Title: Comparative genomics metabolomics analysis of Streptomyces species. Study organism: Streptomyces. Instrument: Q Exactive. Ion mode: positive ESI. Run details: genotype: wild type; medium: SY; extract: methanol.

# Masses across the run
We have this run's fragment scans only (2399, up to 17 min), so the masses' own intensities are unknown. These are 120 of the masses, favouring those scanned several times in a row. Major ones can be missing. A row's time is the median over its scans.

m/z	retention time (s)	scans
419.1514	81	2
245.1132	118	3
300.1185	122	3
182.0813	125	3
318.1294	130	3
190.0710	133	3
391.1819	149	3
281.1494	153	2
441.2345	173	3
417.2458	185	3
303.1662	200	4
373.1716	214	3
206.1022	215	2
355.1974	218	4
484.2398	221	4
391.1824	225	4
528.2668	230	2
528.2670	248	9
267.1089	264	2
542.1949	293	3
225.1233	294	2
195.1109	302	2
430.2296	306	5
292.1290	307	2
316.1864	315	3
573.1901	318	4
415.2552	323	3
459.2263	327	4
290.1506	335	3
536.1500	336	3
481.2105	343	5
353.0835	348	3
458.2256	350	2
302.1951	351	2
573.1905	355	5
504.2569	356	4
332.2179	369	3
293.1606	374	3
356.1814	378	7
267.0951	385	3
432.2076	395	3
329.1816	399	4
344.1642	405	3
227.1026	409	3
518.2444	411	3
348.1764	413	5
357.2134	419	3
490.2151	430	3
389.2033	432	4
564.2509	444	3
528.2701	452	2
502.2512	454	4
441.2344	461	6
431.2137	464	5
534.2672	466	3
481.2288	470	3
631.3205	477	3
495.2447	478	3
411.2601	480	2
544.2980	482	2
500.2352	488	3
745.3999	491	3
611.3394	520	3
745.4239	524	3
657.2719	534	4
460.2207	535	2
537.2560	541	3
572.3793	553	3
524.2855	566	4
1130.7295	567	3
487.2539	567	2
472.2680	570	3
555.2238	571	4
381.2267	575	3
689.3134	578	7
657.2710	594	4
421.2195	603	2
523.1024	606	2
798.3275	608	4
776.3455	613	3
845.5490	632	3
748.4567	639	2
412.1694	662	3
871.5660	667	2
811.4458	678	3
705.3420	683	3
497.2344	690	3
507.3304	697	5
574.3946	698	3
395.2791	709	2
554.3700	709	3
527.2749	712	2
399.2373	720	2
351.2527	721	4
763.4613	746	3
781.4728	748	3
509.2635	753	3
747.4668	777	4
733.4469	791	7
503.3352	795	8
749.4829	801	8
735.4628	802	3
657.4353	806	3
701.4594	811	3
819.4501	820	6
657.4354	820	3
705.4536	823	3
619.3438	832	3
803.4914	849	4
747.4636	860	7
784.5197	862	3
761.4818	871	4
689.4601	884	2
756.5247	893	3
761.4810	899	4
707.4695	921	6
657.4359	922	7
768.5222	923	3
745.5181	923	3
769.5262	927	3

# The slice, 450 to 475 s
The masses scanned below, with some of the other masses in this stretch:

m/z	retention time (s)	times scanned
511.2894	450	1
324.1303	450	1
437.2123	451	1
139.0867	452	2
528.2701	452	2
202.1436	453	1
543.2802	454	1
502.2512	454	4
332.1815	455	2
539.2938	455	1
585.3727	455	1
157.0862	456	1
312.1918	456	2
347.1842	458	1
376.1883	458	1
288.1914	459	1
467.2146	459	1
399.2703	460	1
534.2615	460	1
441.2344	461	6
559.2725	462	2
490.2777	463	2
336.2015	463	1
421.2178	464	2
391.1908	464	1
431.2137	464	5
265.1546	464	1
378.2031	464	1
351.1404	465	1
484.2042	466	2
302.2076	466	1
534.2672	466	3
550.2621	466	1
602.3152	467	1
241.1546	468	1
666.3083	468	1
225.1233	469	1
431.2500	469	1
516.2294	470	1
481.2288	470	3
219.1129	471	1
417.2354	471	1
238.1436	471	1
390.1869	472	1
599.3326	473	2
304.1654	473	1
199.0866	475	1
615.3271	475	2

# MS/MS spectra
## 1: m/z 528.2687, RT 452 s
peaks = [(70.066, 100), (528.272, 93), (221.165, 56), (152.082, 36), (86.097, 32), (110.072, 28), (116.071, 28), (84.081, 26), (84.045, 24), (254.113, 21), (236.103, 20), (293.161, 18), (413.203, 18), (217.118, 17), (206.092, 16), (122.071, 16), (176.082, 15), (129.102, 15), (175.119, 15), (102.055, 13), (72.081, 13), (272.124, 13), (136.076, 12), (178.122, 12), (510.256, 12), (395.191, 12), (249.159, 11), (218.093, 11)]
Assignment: By mass alone: 152.082 C7H10N3O+, 116.071 C5H10NO2+, 110.072 C5H8N3+, 86.097 C5H12N+, 84.081 C5H10N+. No formula scored well. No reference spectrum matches.

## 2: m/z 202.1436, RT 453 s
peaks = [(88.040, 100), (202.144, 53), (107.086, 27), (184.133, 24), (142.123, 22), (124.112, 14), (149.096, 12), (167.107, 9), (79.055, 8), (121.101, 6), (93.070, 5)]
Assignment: Peaks explained: 184.133 C10H18NO2+, 107.086 C8H11+, 88.040 C3H6NO2+. C10H20NO3+; most likely C10H19NO3 as [M+H]+. No structure assigned.

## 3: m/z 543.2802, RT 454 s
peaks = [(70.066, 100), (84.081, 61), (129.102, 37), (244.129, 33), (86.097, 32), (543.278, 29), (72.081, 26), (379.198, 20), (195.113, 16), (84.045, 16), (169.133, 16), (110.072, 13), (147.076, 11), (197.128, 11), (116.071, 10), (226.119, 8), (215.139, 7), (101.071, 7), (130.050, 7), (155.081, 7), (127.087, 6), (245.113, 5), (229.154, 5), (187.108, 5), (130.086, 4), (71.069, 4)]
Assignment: By mass alone: 169.133 C9H17N2O+, 129.102 C6H13N2O+, 86.097 C5H12N+, 84.081 C5H10N+, 84.045 C4H6NO+. No formula scored well. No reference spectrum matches.

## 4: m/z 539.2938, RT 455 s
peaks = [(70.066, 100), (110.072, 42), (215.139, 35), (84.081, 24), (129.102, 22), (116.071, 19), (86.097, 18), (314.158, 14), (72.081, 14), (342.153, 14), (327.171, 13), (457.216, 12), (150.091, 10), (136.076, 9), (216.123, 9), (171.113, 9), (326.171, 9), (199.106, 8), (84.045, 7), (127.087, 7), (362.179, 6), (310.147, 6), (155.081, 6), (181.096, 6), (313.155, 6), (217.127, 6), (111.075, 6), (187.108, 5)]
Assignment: By mass alone: 129.102 C6H13N2O+, 116.071 C5H10NO2+, 110.072 C5H8N3+, 86.097 C5H12N+, 84.081 C5H10N+. No formula scored well. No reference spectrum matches.

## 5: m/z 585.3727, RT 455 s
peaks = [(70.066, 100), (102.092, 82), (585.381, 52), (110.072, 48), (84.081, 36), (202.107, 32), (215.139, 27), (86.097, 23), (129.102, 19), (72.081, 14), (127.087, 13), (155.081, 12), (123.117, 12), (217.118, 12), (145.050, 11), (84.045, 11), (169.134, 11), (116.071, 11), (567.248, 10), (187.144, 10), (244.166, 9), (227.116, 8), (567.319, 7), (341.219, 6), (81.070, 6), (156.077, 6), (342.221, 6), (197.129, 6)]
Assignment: By mass alone: 129.102 C6H13N2O+, 110.072 C5H8N3+, 102.092 C5H12NO+, 86.097 C5H12N+, 84.081 C5H10N+. No formula scored well. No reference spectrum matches.

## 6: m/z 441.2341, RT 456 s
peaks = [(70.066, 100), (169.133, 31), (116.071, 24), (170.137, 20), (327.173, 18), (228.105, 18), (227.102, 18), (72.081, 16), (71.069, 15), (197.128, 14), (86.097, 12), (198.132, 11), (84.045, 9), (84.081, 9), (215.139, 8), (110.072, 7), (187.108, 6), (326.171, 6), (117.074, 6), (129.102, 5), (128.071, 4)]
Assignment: Assigned product ions: 169.133 C9H17N2O+, 116.071 C5H10NO2+, 70.066 C4H8N+. C20H33N4O7+; most likely C20H32N4O7 as [M+H]+. No structure assigned.
Ranked candidates for C20H32N4O7 [M+H]+:
  CC(C)C(NC(=O)C1CCCN1)C(=O)NC(CCC(=O)O)C(=O)N1CCCC1C(=O)O (in silico) 11%
  not listed 89%

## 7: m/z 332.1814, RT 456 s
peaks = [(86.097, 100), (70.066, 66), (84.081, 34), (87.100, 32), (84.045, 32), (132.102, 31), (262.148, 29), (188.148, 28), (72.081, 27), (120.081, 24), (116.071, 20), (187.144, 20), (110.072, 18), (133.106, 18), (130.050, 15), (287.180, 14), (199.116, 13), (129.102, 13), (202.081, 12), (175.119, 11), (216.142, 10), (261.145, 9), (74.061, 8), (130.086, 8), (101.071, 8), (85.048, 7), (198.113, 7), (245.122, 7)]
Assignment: Mass differences fit C8H13NO5 to 129.102. Fragments: 86.097 C5H12N+, 84.081 C5H10N+, 84.045 C4H6NO+, 70.066 C4H8N+. C14H26N3O6+; most likely C14H25N3O6 as [M+H]+. No structure assigned.

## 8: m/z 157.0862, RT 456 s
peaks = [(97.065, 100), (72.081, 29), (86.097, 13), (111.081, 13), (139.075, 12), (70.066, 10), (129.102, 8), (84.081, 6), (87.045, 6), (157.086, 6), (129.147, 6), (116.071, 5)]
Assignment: Mass differences fit H2O to 139.075, CH2O2 to 111.081, C2H4O2 to 97.065. By mass alone: 111.081 C7H11O+, 97.065 C6H9O+, 87.045 C4H7O2+, 84.081 C5H10N+. No formula scored well. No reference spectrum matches.

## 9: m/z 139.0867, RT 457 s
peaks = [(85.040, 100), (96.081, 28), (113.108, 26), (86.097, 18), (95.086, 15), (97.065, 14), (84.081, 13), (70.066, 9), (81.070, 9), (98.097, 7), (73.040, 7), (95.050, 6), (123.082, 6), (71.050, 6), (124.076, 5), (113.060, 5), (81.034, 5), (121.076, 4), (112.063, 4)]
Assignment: Fragments: 97.065 C6H9O+, 96.081 C6H10N+, 85.040 C3H5N2O+, 84.081 C5H10N+. The ion is C7H11N2O+.

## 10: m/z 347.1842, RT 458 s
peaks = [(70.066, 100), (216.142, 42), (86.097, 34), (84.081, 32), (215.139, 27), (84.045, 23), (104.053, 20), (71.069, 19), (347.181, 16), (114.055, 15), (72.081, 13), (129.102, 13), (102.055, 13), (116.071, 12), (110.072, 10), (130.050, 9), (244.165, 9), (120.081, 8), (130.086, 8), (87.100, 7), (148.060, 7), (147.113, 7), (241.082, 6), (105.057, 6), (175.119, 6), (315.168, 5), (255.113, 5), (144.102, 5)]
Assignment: By mass alone: 129.102 C6H13N2O+, 114.055 C5H8NO2+, 86.097 C5H12N+, 84.081 C5H10N+, 84.045 C4H6NO+. No formula scored well. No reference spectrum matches.

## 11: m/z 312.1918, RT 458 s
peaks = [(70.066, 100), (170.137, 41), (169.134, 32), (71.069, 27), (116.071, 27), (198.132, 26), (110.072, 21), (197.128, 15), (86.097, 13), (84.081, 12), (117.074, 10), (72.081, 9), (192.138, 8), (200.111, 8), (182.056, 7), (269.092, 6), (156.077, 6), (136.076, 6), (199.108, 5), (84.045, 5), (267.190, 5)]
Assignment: Assigned ions: 169.134 C9H17N2O+, 116.071 C5H10NO2+, 70.066 C4H8N+. C15H26N3O4+; most likely C15H25N3O4 as [M+H]+. No structure assigned. Class: Carboxylic acids and derivatives.
Ranked candidates for C15H25N3O4 [M+H]+:
  Val-pro-pro, CC(C)C(N)C(=O)N1CCCC1C(=O)N1CCCC1C(=O)O 18%
  Pro-Val-Pro, CC(C)C(NC(=O)C1CCCN1)C(=O)N1CCCC1C(=O)O 14%
  not listed 68%

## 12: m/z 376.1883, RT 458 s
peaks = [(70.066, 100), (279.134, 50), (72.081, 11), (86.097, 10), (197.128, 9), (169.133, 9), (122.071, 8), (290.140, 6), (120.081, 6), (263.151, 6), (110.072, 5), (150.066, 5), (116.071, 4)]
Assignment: Likely Pro-Pro-Tyr, O=C(O)C(Cc1ccc(O)cc1)NC(=O)C1CCCN1C(=O)C1CCCN1 or a close isomer (C19H25N3O5, [M+H]+).

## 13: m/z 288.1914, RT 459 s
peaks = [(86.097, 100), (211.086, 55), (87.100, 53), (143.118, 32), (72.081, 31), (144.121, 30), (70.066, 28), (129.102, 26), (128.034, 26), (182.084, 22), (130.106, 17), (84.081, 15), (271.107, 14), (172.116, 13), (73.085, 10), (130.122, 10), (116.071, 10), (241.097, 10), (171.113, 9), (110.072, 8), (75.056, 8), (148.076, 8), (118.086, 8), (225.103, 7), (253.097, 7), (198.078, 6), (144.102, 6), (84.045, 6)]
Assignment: Fragments: 143.118 C7H15N2O+, 86.097 C5H12N+, 72.081 C4H10N+. C13H26N3O4+; most likely C13H25N3O4 as [M+H]+. No structure assigned. Class: Carboxylic acids and derivatives.
Ranked candidates for C13H25N3O4 [M+H]+:
  Gly-Ile-Val, CCC(C)C(NC(=O)CN)C(=O)NC(C(=O)O)C(C)C 20%
  Gly-Val-Ile, CCC(C)C(NC(=O)C(NC(=O)CN)C(C)C)C(=O)O 9%
  Ile-Gly-Val, CCC(C)C(N)C(=O)NCC(=O)NC(C(=O)O)C(C)C 5%
  Leu-Gly-Val, CC(C)CC(N)C(=O)NCC(=O)NC(C(=O)O)C(C)C 3%
  Gly-Leu-Val, CC(C)CC(NC(=O)CN)C(=O)NC(C(=O)O)C(C)C 3%
  not listed 60%

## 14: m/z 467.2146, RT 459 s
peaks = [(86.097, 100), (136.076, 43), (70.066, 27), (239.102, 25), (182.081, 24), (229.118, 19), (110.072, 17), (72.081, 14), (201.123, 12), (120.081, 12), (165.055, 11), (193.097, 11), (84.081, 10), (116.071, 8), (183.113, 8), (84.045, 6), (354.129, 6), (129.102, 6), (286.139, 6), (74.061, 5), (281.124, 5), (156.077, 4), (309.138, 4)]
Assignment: By mass alone: 136.076 C8H10NO+, 120.081 C8H10N+, 110.072 C5H8N3+, 86.097 C5H12N+, 84.081 C5H10N+. No formula scored well. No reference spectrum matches.

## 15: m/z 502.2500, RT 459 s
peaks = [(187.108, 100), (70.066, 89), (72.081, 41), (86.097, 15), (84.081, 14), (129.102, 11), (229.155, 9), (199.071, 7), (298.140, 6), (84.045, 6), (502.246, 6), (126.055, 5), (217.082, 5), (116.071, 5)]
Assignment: Fragment formulas: 187.108 C8H15N2O3+, 129.102 C6H13N2O+, 86.097 C5H12N+, 84.081 C5H10N+, 72.081 C4H10N+, 70.066 C4H8N+. Tentative composition C21H36N5O9+.

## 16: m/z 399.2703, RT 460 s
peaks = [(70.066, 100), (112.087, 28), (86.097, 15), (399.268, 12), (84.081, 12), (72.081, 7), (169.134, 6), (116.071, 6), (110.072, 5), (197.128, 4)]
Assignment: By mass alone: 169.134 C9H17N2O+, 116.071 C5H10NO2+, 112.087 C5H10N3+, 86.097 C5H12N+, 84.081 C5H10N+. No formula scored well. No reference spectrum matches.

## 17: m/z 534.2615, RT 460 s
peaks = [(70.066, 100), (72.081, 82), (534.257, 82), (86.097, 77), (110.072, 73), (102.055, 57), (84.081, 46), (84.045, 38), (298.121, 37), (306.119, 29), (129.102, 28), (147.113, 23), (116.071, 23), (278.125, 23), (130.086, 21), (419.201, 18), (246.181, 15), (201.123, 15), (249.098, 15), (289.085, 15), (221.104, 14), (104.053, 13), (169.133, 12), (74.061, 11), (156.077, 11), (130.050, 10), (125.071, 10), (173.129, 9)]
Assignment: By mass alone: 110.072 C5H8N3+, 102.055 C4H8NO2+, 86.097 C5H12N+, 84.081 C5H10N+, 84.045 C4H6NO+. No formula scored well. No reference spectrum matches.

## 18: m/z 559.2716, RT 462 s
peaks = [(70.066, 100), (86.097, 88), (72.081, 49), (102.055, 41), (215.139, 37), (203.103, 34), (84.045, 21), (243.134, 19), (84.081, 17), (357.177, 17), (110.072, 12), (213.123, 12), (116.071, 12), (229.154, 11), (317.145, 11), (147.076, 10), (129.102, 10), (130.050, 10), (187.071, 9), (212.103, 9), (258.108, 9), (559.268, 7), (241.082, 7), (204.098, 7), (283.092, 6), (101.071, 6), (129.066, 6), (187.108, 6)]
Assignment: By mass alone: 110.072 C5H8N3+, 102.055 C4H8NO2+, 86.097 C5H12N+, 84.081 C5H10N+, 84.045 C4H6NO+. No formula scored well. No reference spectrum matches.

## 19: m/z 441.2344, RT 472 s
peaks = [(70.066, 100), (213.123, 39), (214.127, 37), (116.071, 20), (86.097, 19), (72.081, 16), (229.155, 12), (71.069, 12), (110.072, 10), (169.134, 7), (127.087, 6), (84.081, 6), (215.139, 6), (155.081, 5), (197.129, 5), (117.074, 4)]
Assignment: Fragment formulas: 229.155 C11H21N2O3+, 213.123 C10H17N2O3+, 116.071 C5H10NO2+, 86.097 C5H12N+, 72.081 C4H10N+, 70.066 C4H8N+. C20H33N4O7+; most likely C20H32N4O7 as [M+H]+. No structure assigned.

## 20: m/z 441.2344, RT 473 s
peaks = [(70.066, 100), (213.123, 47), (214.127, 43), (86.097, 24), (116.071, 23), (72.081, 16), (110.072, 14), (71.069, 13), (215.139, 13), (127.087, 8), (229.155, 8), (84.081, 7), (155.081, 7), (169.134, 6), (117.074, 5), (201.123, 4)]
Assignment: Fragments: 213.123 C10H17N2O3+, 116.071 C5H10NO2+, 110.072 C5H8N3+, 86.097 C5H12N+, 72.081 C4H10N+, 70.066 C4H8N+. C20H33N4O7+; most likely C20H32N4O7 as [M+H]+. No structure assigned.

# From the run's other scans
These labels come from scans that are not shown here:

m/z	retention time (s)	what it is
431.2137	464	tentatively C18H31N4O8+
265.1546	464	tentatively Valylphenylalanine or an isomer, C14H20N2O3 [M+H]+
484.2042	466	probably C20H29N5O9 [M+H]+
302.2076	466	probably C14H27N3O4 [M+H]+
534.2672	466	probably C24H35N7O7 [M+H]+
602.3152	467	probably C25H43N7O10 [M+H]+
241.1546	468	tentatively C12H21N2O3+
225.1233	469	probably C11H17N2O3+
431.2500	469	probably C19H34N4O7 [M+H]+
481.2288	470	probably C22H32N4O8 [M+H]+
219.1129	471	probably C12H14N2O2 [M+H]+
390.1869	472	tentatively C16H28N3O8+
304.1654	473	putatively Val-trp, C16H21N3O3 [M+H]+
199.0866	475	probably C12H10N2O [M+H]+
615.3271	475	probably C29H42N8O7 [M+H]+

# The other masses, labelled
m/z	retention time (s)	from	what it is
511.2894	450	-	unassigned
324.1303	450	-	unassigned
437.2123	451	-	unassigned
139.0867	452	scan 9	C7H11N2O+
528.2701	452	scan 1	unassigned
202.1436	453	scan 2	probably C10H19NO3 [M+H]+
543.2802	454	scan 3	unassigned
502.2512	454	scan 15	tentatively C21H36N5O9+
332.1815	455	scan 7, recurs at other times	probably C14H25N3O6 [M+H]+ (perhaps background, or a peak's tail)
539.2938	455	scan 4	unassigned
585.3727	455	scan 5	unassigned
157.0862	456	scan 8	unassigned
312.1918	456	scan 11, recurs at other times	probably C15H25N3O4 [M+H]+ (perhaps background, or a peak's tail)
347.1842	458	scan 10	unassigned
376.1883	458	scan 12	likely Pro-Pro-Tyr or an isomer, C19H25N3O5 [M+H]+
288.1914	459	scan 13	probably C13H25N3O4 [M+H]+
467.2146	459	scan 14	unassigned
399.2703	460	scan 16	unassigned
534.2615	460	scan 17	unassigned
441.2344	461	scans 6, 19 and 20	probably C20H32N4O7 [M+H]+
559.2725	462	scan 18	unassigned
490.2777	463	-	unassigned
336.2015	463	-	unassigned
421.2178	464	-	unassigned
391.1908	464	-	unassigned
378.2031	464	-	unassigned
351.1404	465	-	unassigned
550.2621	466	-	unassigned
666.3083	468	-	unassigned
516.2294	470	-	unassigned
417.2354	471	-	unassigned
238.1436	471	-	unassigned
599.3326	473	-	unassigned